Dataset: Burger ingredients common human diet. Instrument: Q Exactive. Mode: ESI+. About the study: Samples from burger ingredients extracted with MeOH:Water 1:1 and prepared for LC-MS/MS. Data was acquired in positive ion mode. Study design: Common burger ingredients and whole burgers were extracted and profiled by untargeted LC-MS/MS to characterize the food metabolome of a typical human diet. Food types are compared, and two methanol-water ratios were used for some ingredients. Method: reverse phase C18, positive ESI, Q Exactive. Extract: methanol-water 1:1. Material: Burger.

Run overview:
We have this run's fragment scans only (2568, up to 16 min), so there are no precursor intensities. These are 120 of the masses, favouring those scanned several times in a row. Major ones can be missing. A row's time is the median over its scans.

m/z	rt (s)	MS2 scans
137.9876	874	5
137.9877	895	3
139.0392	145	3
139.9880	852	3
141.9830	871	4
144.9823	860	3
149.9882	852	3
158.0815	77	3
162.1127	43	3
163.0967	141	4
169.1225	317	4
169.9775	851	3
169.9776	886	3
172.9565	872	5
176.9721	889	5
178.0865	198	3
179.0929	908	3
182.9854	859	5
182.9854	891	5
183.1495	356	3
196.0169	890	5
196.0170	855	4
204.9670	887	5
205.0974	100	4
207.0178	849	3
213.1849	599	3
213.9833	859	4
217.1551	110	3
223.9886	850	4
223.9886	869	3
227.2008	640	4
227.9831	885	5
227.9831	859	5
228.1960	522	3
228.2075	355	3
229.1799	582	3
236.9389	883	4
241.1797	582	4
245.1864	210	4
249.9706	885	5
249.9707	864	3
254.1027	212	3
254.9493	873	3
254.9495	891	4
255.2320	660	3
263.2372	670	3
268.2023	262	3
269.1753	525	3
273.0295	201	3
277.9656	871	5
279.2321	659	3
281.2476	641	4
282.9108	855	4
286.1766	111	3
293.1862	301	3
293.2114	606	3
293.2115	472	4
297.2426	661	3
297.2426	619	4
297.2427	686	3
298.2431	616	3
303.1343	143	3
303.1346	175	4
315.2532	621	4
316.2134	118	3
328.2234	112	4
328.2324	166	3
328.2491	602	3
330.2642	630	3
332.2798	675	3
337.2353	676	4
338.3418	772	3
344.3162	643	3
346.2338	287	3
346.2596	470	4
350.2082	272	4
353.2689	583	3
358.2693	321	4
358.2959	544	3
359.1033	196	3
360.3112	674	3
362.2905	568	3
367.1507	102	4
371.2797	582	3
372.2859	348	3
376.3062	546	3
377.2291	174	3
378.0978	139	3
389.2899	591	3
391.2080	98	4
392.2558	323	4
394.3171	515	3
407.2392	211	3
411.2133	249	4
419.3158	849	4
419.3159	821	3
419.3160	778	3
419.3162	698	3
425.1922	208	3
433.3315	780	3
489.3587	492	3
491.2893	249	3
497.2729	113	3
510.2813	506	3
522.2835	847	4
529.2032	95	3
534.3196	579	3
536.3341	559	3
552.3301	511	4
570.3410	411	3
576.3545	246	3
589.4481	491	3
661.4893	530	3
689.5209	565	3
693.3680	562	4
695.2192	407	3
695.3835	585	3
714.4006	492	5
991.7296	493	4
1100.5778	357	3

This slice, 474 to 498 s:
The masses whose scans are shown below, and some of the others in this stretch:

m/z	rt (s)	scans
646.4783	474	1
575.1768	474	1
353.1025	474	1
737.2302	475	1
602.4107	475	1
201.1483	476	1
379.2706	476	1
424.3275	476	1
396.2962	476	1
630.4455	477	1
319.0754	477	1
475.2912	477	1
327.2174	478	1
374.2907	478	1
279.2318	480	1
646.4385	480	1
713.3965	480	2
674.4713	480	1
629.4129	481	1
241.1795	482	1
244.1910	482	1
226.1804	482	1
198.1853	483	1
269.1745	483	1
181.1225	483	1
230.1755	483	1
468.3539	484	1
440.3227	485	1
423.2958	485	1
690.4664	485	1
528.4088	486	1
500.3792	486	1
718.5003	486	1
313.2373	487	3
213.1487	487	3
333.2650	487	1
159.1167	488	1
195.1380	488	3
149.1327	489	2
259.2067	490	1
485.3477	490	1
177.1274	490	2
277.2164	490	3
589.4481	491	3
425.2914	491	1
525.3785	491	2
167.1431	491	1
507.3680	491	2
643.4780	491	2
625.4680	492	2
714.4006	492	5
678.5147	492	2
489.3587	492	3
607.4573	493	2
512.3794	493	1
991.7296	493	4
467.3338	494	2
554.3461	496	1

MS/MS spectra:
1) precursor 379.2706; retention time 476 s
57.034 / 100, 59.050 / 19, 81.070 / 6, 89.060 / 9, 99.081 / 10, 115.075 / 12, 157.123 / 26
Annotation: Tentative composition C19H39O7+. Confidence 0.90. Likely class: Organooxygen compounds.
Peak assignments: 157.123: C9H17O2+; 115.075: C6H11O2+; 99.081: C6H11O+; 89.060: C4H9O2+; 81.070: C6H9+; 59.050: C3H7O+; 57.034: C3H5O+

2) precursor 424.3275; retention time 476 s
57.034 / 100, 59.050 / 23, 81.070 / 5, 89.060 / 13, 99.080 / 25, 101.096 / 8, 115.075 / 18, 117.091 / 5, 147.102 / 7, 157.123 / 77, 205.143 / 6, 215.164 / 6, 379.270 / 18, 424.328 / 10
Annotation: Tentatively C=CCOCC(C)OCC(C)OCC(C)OCC(C)OCC(C)OCC(C)O or a related isomer (C21H42O7, [M+NH4]+). Confidence 0.51. Likely class: Organooxygen compounds.
Chance of each structure for C21H42O7 [M+NH4]+: C=CCOCC(C)OCC(C)OCC(C)OCC(C)OCC(C)OCC(C)O: 0.36; C=CCOC(C)COC(C)COC(C)COC(C)COC(C)COC(C)CO (in silico): 0.03; not listed: 0.61
Peak assignments: 424.328: C21H46NO7+ (precursor); 379.270: C19H39O7+ (C2H7N lost); 215.164: C12H23O3+; 205.143: C10H21O4+; 157.123: C9H17O2+; 147.102: C7H15O3+; 117.091: C6H13O2+; 115.075: C6H11O2+; 101.096: C6H13O+; 99.080: C6H11O+; 89.060: C4H9O2+; 81.070: C6H9+; 59.050: C3H7O+; 57.034: C3H5O+

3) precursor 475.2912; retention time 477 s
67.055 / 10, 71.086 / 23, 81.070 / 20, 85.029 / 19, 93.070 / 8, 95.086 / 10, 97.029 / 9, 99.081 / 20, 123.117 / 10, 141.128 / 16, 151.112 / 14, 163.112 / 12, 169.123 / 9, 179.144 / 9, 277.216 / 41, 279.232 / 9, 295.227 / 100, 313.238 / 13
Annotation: Tentative composition C24H43O9+. Confidence 0.76.
Peak assignments: 313.238: C18H33O4+ (C6H10O5 lost); 295.227: C18H31O3+ (C6H12O6 lost); 279.232: C18H31O2+ (C6H12O7 lost); 277.216: C18H29O2+ (C6H14O7 lost); 179.144: C12H19O+; 169.123: C10H17O2+; 163.112: C11H15O+; 151.112: C10H15O+; 141.128: C9H17O+; 123.117: C9H15+; 99.081: C6H11O+; 97.029: C5H5O2+; 95.086: C7H11+; 93.070: C7H9+; 85.029: C4H5O2+; 81.070: C6H9+; 71.086: C5H11+; 67.055: C5H7+

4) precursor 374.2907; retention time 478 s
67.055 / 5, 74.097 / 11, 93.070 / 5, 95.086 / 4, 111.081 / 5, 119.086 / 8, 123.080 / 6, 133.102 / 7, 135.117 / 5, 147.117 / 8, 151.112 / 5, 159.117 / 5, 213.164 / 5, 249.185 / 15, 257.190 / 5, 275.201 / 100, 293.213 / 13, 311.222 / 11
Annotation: Tentative composition C20H40NO5+. Confidence 0.55.
Peak assignments: 311.222: C18H31O4+; 293.213: C18H29O3+; 275.201: C18H27O2+; 257.190: C18H25O+; 159.117: C12H15+; 151.112: C10H15O+; 147.117: C11H15+; 135.117: C10H15+; 133.102: C10H13+; 123.080: C8H11O+; 119.086: C9H11+; 111.081: C7H11O+; 95.086: C7H11+; 93.070: C7H9+; 67.055: C5H7+

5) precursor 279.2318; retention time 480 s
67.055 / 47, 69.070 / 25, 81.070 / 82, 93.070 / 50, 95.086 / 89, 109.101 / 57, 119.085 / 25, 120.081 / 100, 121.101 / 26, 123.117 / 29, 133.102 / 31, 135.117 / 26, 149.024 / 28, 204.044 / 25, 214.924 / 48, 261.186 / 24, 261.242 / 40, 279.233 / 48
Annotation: By mass alone: 135.117 C10H15+, 133.102 C10H13+, 123.117 C9H15+, 121.101 C9H13+, 119.085 C9H11+, 109.101 C8H13+, 95.086 C7H11+, 93.070 C7H9+, 81.070 C6H9+, 69.070 C5H9+, 67.055 C5H7+.

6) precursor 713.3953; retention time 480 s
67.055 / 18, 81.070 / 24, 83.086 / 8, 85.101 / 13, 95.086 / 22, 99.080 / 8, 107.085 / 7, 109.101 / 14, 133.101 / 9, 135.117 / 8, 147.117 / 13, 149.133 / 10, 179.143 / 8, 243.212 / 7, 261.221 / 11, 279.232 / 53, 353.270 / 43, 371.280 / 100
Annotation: Ranked ion formulas (unconfirmed): C33H61O16+ 0.72; C37H63O9P2+ 0.14. If right, neutral C33H60O16, [M+H]+. If C33H61O16+: assigned product ions: 371.280 C21H39O5+, 353.270 C21H37O4+, 279.232 C18H31O2+, 261.221 C18H29O+, 243.212 C18H27+, 179.143 C12H19O+, 149.133 C11H17+, 147.117 C11H15+, 135.117 C10H15+, 133.101 C10H13+, 109.101 C8H13+, 107.085 C8H11+, 99.080 C6H11O+, 95.086 C7H11+, 85.101 C6H13+, 83.086 C6H11+, 81.070 C6H9+, 67.055 C5H7+.

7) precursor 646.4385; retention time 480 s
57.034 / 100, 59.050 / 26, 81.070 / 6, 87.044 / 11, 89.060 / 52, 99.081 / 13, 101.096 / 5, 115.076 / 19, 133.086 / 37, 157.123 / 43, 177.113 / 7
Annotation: Tentative composition C30H64NO13+. The call may need more than this one scan. Confidence 0.60.
Chance of each structure for C30H60O13 [M+NH4]+: CCCCCCCC(=O)OCCOCCOCCOCCOCCOCCOCCOCCOCCOCCOCCO: 0.38; CCCCC(CC)C(=O)OCCOCCOCCOCCOCCOCCOCCOCCOCCOCCOCCO: 0.04; not listed: 0.58
Peak assignments: 177.113: C8H17O4+; 157.123: C9H17O2+; 133.086: C6H13O3+; 115.076: C6H11O2+; 101.096: C6H13O+; 99.081: C6H11O+; 89.060: C4H9O2+; 87.044: C4H7O2+; 81.070: C6H9+; 59.050: C3H7O+; 57.034: C3H5O+

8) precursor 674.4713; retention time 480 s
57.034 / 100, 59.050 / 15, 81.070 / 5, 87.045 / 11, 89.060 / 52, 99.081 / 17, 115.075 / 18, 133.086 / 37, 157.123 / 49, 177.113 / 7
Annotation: By mass alone: 157.123 C9H17O2+, 133.086 C6H13O3+, 115.075 C6H11O2+, 99.081 C6H11O+, 89.060 C4H9O2+, 87.045 C4H7O2+, 81.070 C6H9+, 59.050 C3H7O+, 57.034 C3H5O+. Possible markers: 133.086 (polyethylene glycol unit), 89.060 (polyethylene glycol unit).

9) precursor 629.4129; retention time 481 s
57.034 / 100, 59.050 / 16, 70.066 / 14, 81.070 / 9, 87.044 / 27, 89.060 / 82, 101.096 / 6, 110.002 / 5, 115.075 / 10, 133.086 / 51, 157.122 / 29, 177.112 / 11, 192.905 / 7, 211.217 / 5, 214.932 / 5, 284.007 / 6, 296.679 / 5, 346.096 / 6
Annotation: By mass alone: 157.122 C9H17O2+, 133.086 C6H13O3+, 115.075 C6H11O2+, 101.096 C6H13O+, 89.060 C4H9O2+, 87.044 C4H7O2+, 81.070 C6H9+, 70.066 C4H8N+, 59.050 C3H7O+, 57.034 C3H5O+. Possible markers: 133.086 (polyethylene glycol unit), 89.060 (polyethylene glycol unit). Ranked ion formulas (unconfirmed): C31H57N4O9+ 0.17; C34H58N2NaO7+ 0.08.

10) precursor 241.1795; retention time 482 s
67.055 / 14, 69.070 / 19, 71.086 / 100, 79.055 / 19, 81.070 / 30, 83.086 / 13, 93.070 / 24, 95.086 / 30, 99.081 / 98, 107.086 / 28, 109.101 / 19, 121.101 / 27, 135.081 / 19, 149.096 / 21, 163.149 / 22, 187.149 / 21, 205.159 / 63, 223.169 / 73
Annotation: Tentatively the lipid FA 14:2;O (C14H24O3, [M+H]+). Confidence 0.57.
Peak assignments: 223.169: C14H23O2+ (H2O lost); 205.159: C14H21O+ (2 H2O lost); 187.149: C14H19+ (3 H2O lost); 163.149: C12H19+ (C2H6O3 lost); 121.101: C9H13+ (C5H12O3 lost); 109.101: C8H13+ (C6H12O3 lost); 107.086: C8H11+ (C6H14O3 lost); 99.081: C6H11O+ (C8H14O2 lost); 95.086: C7H11+ (C7H14O3 lost); 93.070: C7H9+ (C7H16O3 lost); 83.086: C6H11+ (C8H14O3 lost); 81.070: C6H9+ (C8H16O3 lost); 79.055: C6H7+ (C8H18O3 lost); 71.086: C5H11+ (C9H14O3 lost); 69.070: C5H9+ (C9H16O3 lost); 67.055: C5H7+ (C9H18O3 lost)

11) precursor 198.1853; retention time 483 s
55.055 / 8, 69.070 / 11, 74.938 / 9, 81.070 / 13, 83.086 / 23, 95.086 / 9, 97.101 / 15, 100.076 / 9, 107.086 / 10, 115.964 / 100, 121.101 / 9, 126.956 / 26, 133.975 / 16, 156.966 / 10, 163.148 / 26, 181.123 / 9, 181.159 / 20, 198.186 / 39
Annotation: Tentative composition C12H24NO+.

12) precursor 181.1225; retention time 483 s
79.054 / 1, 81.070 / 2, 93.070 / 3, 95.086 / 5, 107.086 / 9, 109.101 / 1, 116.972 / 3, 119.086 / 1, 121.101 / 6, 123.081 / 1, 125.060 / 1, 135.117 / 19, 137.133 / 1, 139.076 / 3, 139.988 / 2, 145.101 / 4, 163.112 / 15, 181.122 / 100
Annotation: [M+H]+ of Dihydroactinidiolide (C11H16O2); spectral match. CC1(C)CCCC2(C)OC(=O)C=C12. Belongs to Organoheterocyclic compounds > Benzofurans.
Peak assignments: 181.122: C11H17O2+ (precursor); 163.112: C11H15O+ (H2O lost); 145.101: C11H13+ (2 H2O lost); 139.076: C8H11O2+ (C3H6 lost); 137.133: C10H17+ (CO2 lost); 135.117: C10H15+ (CH2O2 lost); 125.060: C7H9O2+ (C4H8 lost); 123.081: C8H11O+ (C3H6O lost); 121.101: C9H13+ (C2H4O2 lost); 119.086: C9H11+ (C2H6O2 lost); 109.101: C8H13+ (C3H4O2 lost); 107.086: C8H11+ (C3H6O2 lost); 95.086: C7H11+ (C4H6O2 lost); 93.070: C7H9+ (C4H8O2 lost); 81.070: C6H9+ (C5H8O2 lost); 79.054: C6H7+ (C5H10O2 lost)

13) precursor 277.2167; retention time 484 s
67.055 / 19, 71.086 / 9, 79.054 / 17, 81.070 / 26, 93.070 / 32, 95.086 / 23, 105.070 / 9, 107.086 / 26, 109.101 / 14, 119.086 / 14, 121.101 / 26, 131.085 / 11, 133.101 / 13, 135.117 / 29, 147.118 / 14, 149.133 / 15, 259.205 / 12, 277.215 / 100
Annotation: The ion is C18H29O2+. Confidence 1.00.
Peak assignments: 277.215: C18H29O2+ (precursor); 259.205: C18H27O+ (H2O lost); 149.133: C11H17+ (C7H12O2 lost); 147.118: C11H15+ (C7H14O2 lost); 135.117: C10H15+ (C8H14O2 lost); 133.101: C10H13+ (C8H16O2 lost); 131.085: C10H11+ (C8H18O2 lost); 121.101: C9H13+ (C9H16O2 lost); 119.086: C9H11+ (C9H18O2 lost); 109.101: C8H13+ (C10H16O2 lost); 107.086: C8H11+ (C10H18O2 lost); 105.070: C8H9+ (C10H20O2 lost); 95.086: C7H11+ (C11H18O2 lost); 93.070: C7H9+ (C11H20O2 lost); 81.070: C6H9+ (C12H20O2 lost); 79.054: C6H7+ (C12H22O2 lost); 71.086: C5H11+; 67.055: C5H7+

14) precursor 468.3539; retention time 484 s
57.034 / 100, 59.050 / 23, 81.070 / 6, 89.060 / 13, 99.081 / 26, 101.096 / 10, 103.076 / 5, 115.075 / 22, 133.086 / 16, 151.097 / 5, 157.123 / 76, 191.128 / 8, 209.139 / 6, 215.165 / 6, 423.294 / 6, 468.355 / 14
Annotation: Ion C23H50NO8+, likely [M+NH4]+ of C23H46O8; structure open. Confidence 0.80. Likely class: Organooxygen compounds.
Peak assignments: 468.355: C23H50NO8+ (precursor); 423.294: C21H43O8+ (C2H7N lost); 215.165: C12H23O3+; 209.139: C9H21O5+; 191.128: C9H19O4+; 157.123: C9H17O2+; 151.097: C6H15O4+; 133.086: C6H13O3+; 115.075: C6H11O2+; 103.076: C5H11O2+; 101.096: C6H13O+; 99.081: C6H11O+; 89.060: C4H9O2+; 81.070: C6H9+; 59.050: C3H7O+; 57.034: C3H5O+

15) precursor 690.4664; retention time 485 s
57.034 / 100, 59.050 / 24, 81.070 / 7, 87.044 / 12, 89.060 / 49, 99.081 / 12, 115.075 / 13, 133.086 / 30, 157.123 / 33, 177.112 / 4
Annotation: By mass alone: 157.123 C9H17O2+, 133.086 C6H13O3+, 115.075 C6H11O2+, 99.081 C6H11O+, 89.060 C4H9O2+, 87.044 C4H7O2+, 81.070 C6H9+, 59.050 C3H7O+, 57.034 C3H5O+. Possible markers: 133.086 (polyethylene glycol unit), 89.060 (polyethylene glycol unit). Ranked ion formulas (unconfirmed): C36H65N3NaO8+ 0.44.

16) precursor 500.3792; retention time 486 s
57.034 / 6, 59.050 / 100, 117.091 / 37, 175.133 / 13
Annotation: Likely PPG (8), CC(O)COC(C)COC(C)COC(C)COC(C)COC(C)COC(C)COC(C)CO (C24H50O9, [M+NH4]+). Confidence 0.72. Likely class: Organooxygen compounds.
Chance of each structure for C24H50O9 [M+NH4]+: PPG (8), CC(O)COC(C)COC(C)COC(C)COC(C)COC(C)COC(C)COC(C)CO: 0.72; CC(O)COC(C)COC(C)COC(C)COCC(C)OCC(C)OCC(C)OCC(C)O: 0.06; not listed: 0.22
Peak assignments: 175.133: C9H19O3+; 117.091: C6H13O2+; 59.050: C3H7O+; 57.034: C3H5O+

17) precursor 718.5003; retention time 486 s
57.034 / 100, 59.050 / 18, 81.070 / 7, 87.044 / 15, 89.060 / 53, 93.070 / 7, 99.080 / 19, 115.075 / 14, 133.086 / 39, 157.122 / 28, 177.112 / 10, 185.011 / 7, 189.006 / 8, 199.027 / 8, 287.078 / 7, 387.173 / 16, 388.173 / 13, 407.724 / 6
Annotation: By mass alone: 157.122 C9H17O2+, 115.075 C6H11O2+, 99.080 C6H11O+, 93.070 C7H9+, 89.060 C4H9O2+, 87.044 C4H7O2+, 81.070 C6H9+, 59.050 C3H7O+, 57.034 C3H5O+. Possible markers: 89.060 (polyethylene glycol unit). Ranked ion formulas (unconfirmed): C38H73NO9P+ 0.19; C40H68N3O8+ 0.14.

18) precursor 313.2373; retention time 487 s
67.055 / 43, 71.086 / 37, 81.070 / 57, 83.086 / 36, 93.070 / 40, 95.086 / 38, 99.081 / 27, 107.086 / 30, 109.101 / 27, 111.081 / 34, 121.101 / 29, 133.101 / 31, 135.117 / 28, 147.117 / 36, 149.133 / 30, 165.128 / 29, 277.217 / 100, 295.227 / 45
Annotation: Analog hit: FA 18:2;O3 | [M+H-H2O]+ | delta +2.0157 | +H2. Ion formula C18H33O4+. Probably two more hydrogens (a reduced form); the site is not known. The formula is firmer than the structure.
Peak assignments: 295.227: C18H31O3+ (H2O lost); 277.217: C18H29O2+ (2 H2O lost); 165.128: C11H17O+ (C7H16O3 lost); 149.133: C11H17+ (C7H16O4 lost); 147.117: C11H15+; 135.117: C10H15+ (C8H18O4 lost); 133.101: C10H13+; 121.101: C9H13+ (C9H20O4 lost); 111.081: C7H11O+; 109.101: C8H13+; 107.086: C8H11+; 99.081: C6H11O+; 95.086: C7H11+; 93.070: C7H9+; 83.086: C6H11+; 81.070: C6H9+; 71.086: C5H11+; 67.055: C5H7+

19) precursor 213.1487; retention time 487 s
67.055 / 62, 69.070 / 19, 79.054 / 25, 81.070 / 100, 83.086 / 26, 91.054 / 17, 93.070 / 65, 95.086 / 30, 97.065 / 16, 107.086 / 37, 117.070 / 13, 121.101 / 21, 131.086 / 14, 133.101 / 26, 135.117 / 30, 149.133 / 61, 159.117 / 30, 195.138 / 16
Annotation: The ion is C12H21O3+. Confidence 1.00.
Peak assignments: 195.138: C12H19O2+ (H2O lost); 159.117: C12H15+ (3 H2O lost); 149.133: C11H17+ (CH2O2 + H2O lost); 135.117: C10H15+ (C2H6O3 lost); 133.101: C10H13+; 131.086: C10H11+; 121.101: C9H13+ (C3H8O3 lost); 117.070: C9H9+; 107.086: C8H11+ (C4H10O3 lost); 97.065: C6H9O+ (C6H12O2 lost); 95.086: C7H11+ (C5H10O3 lost); 93.070: C7H9+ (C5H12O3 lost); 91.054: C7H7+; 83.086: C6H11+ (C6H10O3 lost); 81.070: C6H9+ (C6H12O3 lost); 79.054: C6H7+ (C6H14O3 lost); 69.070: C5H9+ (C7H12O3 lost); 67.055: C5H7+ (C7H14O3 lost)

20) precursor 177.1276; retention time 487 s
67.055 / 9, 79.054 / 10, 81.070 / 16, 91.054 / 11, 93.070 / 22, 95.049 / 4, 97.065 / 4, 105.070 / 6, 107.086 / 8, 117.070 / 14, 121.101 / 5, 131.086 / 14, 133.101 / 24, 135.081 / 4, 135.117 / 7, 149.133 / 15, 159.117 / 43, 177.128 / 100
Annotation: The ion is C12H17O+. Confidence 1.00.
Peak assignments: 177.128: C12H17O+ (precursor); 159.117: C12H15+ (H2O lost); 149.133: C11H17+ (CO lost); 135.117: C10H15+ (C2H2O lost); 135.081: C9H11O+ (C3H6 lost); 133.101: C10H13+ (C2H4O lost); 131.086: C10H11+ (C2H6O lost); 121.101: C9H13+ (C3H4O lost); 117.070: C9H9+ (C3H8O lost); 107.086: C8H11+ (C4H6O lost); 105.070: C8H9+ (C4H8O lost); 97.065: C6H9O+ (C6H8 lost); 95.049: C6H7O+ (C6H10 lost); 93.070: C7H9+ (C5H8O lost); 91.054: C7H7+ (C5H10O lost); 81.070: C6H9+ (C6H8O lost); 79.054: C6H7+ (C6H10O lost); 67.055: C5H7+ (C7H10O lost)

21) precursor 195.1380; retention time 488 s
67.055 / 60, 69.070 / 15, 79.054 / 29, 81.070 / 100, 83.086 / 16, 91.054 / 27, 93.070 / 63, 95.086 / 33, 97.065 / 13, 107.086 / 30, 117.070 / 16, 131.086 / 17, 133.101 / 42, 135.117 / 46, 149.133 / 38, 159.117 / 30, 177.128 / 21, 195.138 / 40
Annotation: The ion is C12H19O2+. Confidence 1.00.
Peak assignments: 195.138: C12H19O2+ (precursor); 177.128: C12H17O+ (H2O lost); 159.117: C12H15+ (2 H2O lost); 149.133: C11H17+ (CH2O2 lost); 135.117: C10H15+ (C2H4O2 lost); 133.101: C10H13+ (C2H6O2 lost); 131.086: C10H11+; 117.070: C9H9+; 107.086: C8H11+ (C4H8O2 lost); 97.065: C6H9O+ (C6H10O lost); 95.086: C7H11+ (C5H8O2 lost); 93.070: C7H9+ (C5H10O2 lost); 91.054: C7H7+ (C5H12O2 lost); 83.086: C6H11+ (C6H8O2 lost); 81.070: C6H9+ (C6H10O2 lost); 79.054: C6H7+ (C6H12O2 lost); 69.070: C5H9+ (C7H10O2 lost); 67.055: C5H7+ (C7H12O2 lost)

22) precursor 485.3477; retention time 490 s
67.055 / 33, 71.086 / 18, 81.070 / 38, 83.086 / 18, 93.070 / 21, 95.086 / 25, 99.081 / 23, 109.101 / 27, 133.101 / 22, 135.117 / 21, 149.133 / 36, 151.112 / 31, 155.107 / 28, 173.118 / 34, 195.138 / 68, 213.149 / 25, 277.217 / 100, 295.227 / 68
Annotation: Ranked ion formulas (unconfirmed): C27H49O7+ 0.87. If right, neutral C27H48O7, [M+H]+. If C27H49O7+: fragment formulas: 295.227 C18H31O3+, 277.217 C18H29O2+, 213.149 C12H21O3+, 195.138 C12H19O2+, 173.118 C9H17O3+, 155.107 C9H15O2+, 151.112 C10H15O+, 149.133 C11H17+, 135.117 C10H15+, 133.101 C10H13+, 109.101 C8H13+, 99.081 C6H11O+, 95.086 C7H11+, 93.070 C7H9+, 83.086 C6H11+, 81.070 C6H9+, 71.086 C5H11+, 67.055 C5H7+. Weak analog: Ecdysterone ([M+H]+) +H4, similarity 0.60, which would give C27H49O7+.

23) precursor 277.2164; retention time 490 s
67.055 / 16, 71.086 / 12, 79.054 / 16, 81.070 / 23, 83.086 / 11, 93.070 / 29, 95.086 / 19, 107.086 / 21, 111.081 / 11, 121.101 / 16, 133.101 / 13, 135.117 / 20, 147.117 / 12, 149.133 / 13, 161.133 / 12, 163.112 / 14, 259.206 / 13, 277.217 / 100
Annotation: The ion is C18H29O2+. Confidence 1.00.
Peak assignments: 277.217: C18H29O2+ (precursor); 259.206: C18H27O+ (H2O lost); 163.112: C11H15O+ (C7H14O lost); 161.133: C12H17+ (C6H12O2 lost); 149.133: C11H17+ (C7H12O2 lost); 147.117: C11H15+ (C7H14O2 lost); 135.117: C10H15+ (C8H14O2 lost); 133.101: C10H13+ (C8H16O2 lost); 121.101: C9H13+ (C9H16O2 lost); 111.081: C7H11O+ (C11H18O lost); 107.086: C8H11+ (C10H18O2 lost); 95.086: C7H11+ (C11H18O2 lost); 93.070: C7H9+ (C11H20O2 lost); 83.086: C6H11+ (C12H18O2 lost); 81.070: C6H9+ (C12H20O2 lost); 79.054: C6H7+ (C12H22O2 lost); 71.086: C5H11+; 67.055: C5H7+

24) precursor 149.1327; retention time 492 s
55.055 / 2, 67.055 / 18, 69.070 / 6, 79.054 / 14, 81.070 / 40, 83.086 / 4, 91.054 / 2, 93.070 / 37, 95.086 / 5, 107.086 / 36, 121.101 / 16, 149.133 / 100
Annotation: The ion is C11H17+. Confidence 1.00.
Peak assignments: 149.133: C11H17+ (precursor); 121.101: C9H13+ (C2H4 lost); 107.086: C8H11+ (C3H6 lost); 95.086: C7H11+ (C4H6 lost); 93.070: C7H9+ (C4H8 lost); 91.054: C7H7+ (C4H10 lost); 83.086: C6H11+ (C5H6 lost); 81.070: C6H9+ (C5H8 lost); 79.054: C6H7+ (C5H10 lost); 69.070: C5H9+ (C6H8 lost); 67.055: C5H7+ (C6H10 lost); 55.055: C4H7+ (C7H10 lost)

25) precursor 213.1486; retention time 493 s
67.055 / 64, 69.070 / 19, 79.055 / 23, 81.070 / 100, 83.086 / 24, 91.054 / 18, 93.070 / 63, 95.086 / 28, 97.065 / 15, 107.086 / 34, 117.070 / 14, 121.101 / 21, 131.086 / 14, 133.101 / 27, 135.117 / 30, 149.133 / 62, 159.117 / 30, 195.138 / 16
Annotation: The ion is C12H21O3+. Confidence 1.00.
Peak assignments: 195.138: C12H19O2+ (H2O lost); 159.117: C12H15+ (3 H2O lost); 149.133: C11H17+ (CH2O2 + H2O lost); 135.117: C10H15+ (C2H6O3 lost); 133.101: C10H13+; 131.086: C10H11+; 121.101: C9H13+ (C3H8O3 lost); 117.070: C9H9+; 107.086: C8H11+ (C4H10O3 lost); 97.065: C6H9O+ (C6H12O2 lost); 95.086: C7H11+ (C5H10O3 lost); 93.070: C7H9+ (C5H12O3 lost); 91.054: C7H7+; 83.086: C6H11+ (C6H10O3 lost); 81.070: C6H9+ (C6H12O3 lost); 79.055: C6H7+ (C6H14O3 lost); 69.070: C5H9+ (C7H12O3 lost); 67.055: C5H7+ (C7H14O3 lost)

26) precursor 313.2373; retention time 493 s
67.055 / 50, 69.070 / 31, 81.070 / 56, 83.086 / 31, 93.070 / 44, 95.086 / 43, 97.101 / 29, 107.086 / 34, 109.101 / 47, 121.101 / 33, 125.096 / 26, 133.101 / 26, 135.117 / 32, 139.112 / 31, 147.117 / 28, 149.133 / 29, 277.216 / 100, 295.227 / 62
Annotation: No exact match. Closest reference: FA 18:2;O3 ([M+H-H2O]+ 311.2217), shifted by +2.0157 (+H2). Ion formula C18H33O4+. Most simply two more hydrogens (a reduced form), position undetermined. Treat the relationship as a lead only.
Peak assignments: 295.227: C18H31O3+ (H2O lost); 277.216: C18H29O2+ (2 H2O lost); 149.133: C11H17+ (C7H16O4 lost); 147.117: C11H15+; 139.112: C9H15O+ (C9H18O3 lost); 135.117: C10H15+ (C8H18O4 lost); 133.101: C10H13+; 125.096: C8H13O+ (C10H20O3 lost); 121.101: C9H13+ (C9H20O4 lost); 109.101: C8H13+; 107.086: C8H11+; 97.101: C7H13+; 95.086: C7H11+; 93.070: C7H9+; 83.086: C6H11+; 81.070: C6H9+; 69.070: C5H9+; 67.055: C5H7+

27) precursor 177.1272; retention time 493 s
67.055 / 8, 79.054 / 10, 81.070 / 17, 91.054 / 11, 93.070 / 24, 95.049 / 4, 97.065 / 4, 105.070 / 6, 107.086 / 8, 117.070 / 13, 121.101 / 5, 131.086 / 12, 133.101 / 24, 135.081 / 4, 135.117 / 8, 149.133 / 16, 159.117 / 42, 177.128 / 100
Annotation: The ion is C12H17O+. Confidence 1.00.
Peak assignments: 177.128: C12H17O+ (precursor); 159.117: C12H15+ (H2O lost); 149.133: C11H17+ (CO lost); 135.117: C10H15+ (C2H2O lost); 135.081: C9H11O+ (C3H6 lost); 133.101: C10H13+ (C2H4O lost); 131.086: C10H11+ (C2H6O lost); 121.101: C9H13+ (C3H4O lost); 117.070: C9H9+ (C3H8O lost); 107.086: C8H11+ (C4H6O lost); 105.070: C8H9+ (C4H8O lost); 97.065: C6H9O+ (C6H8 lost); 95.049: C6H7O+ (C6H10 lost); 93.070: C7H9+ (C5H8O lost); 91.054: C7H7+ (C5H10O lost); 81.070: C6H9+ (C6H8O lost); 79.054: C6H7+ (C6H10O lost); 67.055: C5H7+ (C7H10O lost)

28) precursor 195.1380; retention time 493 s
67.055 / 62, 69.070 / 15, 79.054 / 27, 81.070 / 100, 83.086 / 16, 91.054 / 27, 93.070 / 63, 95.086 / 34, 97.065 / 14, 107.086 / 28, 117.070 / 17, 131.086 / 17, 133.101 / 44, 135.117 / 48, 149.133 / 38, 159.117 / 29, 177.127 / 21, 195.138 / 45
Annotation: The ion is C12H19O2+. Confidence 1.00.
Peak assignments: 195.138: C12H19O2+ (precursor); 177.127: C12H17O+ (H2O lost); 159.117: C12H15+ (2 H2O lost); 149.133: C11H17+ (CH2O2 lost); 135.117: C10H15+ (C2H4O2 lost); 133.101: C10H13+ (C2H6O2 lost); 131.086: C10H11+; 117.070: C9H9+; 107.086: C8H11+ (C4H8O2 lost); 97.065: C6H9O+ (C6H10O lost); 95.086: C7H11+ (C5H8O2 lost); 93.070: C7H9+ (C5H10O2 lost); 91.054: C7H7+ (C5H12O2 lost); 83.086: C6H11+ (C6H8O2 lost); 81.070: C6H9+ (C6H10O2 lost); 79.054: C6H7+ (C6H12O2 lost); 69.070: C5H9+ (C7H10O2 lost); 67.055: C5H7+ (C7H12O2 lost)

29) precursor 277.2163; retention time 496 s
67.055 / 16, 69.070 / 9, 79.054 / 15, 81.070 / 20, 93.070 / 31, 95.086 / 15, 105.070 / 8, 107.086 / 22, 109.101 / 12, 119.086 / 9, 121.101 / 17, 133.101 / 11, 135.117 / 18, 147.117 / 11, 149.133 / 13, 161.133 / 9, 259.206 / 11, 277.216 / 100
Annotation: The ion is C18H29O2+. Possibly formed in the source. Confidence 1.00.
Peak assignments: 277.216: C18H29O2+ (precursor); 259.206: C18H27O+ (H2O lost); 161.133: C12H17+ (C6H12O2 lost); 149.133: C11H17+ (C7H12O2 lost); 147.117: C11H15+ (C7H14O2 lost); 135.117: C10H15+ (C8H14O2 lost); 133.101: C10H13+ (C8H16O2 lost); 121.101: C9H13+ (C9H16O2 lost); 119.086: C9H11+ (C9H18O2 lost); 109.101: C8H13+ (C10H16O2 lost); 107.086: C8H11+ (C10H18O2 lost); 105.070: C8H9+ (C10H20O2 lost); 95.086: C7H11+ (C11H18O2 lost); 93.070: C7H9+ (C11H20O2 lost); 81.070: C6H9+ (C12H20O2 lost); 79.054: C6H7+ (C12H22O2 lost); 69.070: C5H9+; 67.055: C5H7+

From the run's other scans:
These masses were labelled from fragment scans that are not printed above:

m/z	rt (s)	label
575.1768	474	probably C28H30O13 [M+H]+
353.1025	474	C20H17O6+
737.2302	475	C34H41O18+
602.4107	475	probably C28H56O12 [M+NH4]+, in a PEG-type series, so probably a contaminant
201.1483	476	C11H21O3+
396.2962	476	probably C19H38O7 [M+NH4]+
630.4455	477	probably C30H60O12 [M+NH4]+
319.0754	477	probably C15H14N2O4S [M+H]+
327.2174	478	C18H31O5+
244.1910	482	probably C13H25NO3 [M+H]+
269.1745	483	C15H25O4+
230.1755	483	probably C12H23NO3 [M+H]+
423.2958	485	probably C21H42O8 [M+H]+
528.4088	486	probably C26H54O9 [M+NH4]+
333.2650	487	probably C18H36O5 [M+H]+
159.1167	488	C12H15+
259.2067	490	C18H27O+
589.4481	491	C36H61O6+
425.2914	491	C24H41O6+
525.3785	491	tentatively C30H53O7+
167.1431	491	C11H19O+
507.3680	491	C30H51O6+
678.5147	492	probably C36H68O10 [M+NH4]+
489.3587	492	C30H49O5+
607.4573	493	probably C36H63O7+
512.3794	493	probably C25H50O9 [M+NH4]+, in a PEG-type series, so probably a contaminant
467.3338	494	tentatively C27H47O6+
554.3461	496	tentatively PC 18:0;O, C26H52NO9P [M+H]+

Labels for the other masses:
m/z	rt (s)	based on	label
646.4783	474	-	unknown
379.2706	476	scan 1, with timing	probably [M+H]+ of the molecule that gives 396.2962 (C19H38O7)
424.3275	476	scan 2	tentatively C=CCOCC(C)OCC(C)OCC(C)OCC(C)OCC(C)OCC(C)O or an isomer, C21H42O7 [M+NH4]+, usually a lab contaminant
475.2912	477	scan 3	tentatively C24H43O9+
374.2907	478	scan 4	tentatively C20H40NO5+
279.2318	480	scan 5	unknown
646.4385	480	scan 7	tentatively C30H64NO13+, in a PEG-type series, so probably a contaminant
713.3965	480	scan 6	unknown
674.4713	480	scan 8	unknown
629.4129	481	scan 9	unknown
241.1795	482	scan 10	tentatively FA 14:2;O, C14H24O3 [M+H]+
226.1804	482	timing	probably [M+H-H2O]+ of the molecule that gives 244.1910 (C13H25NO3)
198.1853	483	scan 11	tentatively C12H24NO+
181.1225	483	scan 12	putatively Dihydroactinidiolide, C11H16O2 [M+H]+
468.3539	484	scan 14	probably C23H46O8 [M+NH4]+, in a PEG-type series, so probably a contaminant
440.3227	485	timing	probably [M+NH4]+ of the molecule that gives 423.2958 (C21H42O8)
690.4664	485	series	probably an ethoxylated polymer, one of a series 44.026 Da apart in neutral mass
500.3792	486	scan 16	likely PPG (8), C24H50O9 [M+NH4]+, usually a lab contaminant
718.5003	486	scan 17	unknown
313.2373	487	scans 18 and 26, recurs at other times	C18H33O4+ (perhaps background, or a peak's tail)
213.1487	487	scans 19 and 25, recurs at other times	C12H21O3+ (perhaps background, or a peak's tail)
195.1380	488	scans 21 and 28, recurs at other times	C12H19O2+ (perhaps background, or a peak's tail)
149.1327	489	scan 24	C11H17+
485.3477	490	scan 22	unknown
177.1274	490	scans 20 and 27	C12H17O+
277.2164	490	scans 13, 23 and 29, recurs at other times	C18H29O2+ (perhaps background, or a peak's tail)
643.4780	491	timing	probably [M+H-H2O]+ of the molecule that gives 678.5147 (C36H68O10)
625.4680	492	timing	probably [M+H-2H2O]+ of the molecule that gives 678.5147 (C36H68O10)
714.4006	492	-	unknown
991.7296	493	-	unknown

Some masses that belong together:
- At 476 s, 2 masses probably come from one molecule, C19H38O7: 396.2962 [M+NH4]+ and 379.2706 [M+H]+.
- At 482 s, 2 masses probably come from one molecule, C13H25NO3: 244.1910 [M+H]+ and 226.1804 [M+H-H2O]+.
- At 485 s, 2 masses probably come from one molecule, C21H42O8: 423.2958 [M+H]+ and 440.3227 [M+NH4]+.
- At 492 s, 3 masses probably come from one molecule, C36H68O10: 678.5147 [M+NH4]+, 643.4780 [M+H-H2O]+ and 625.4680 [M+H-2H2O]+.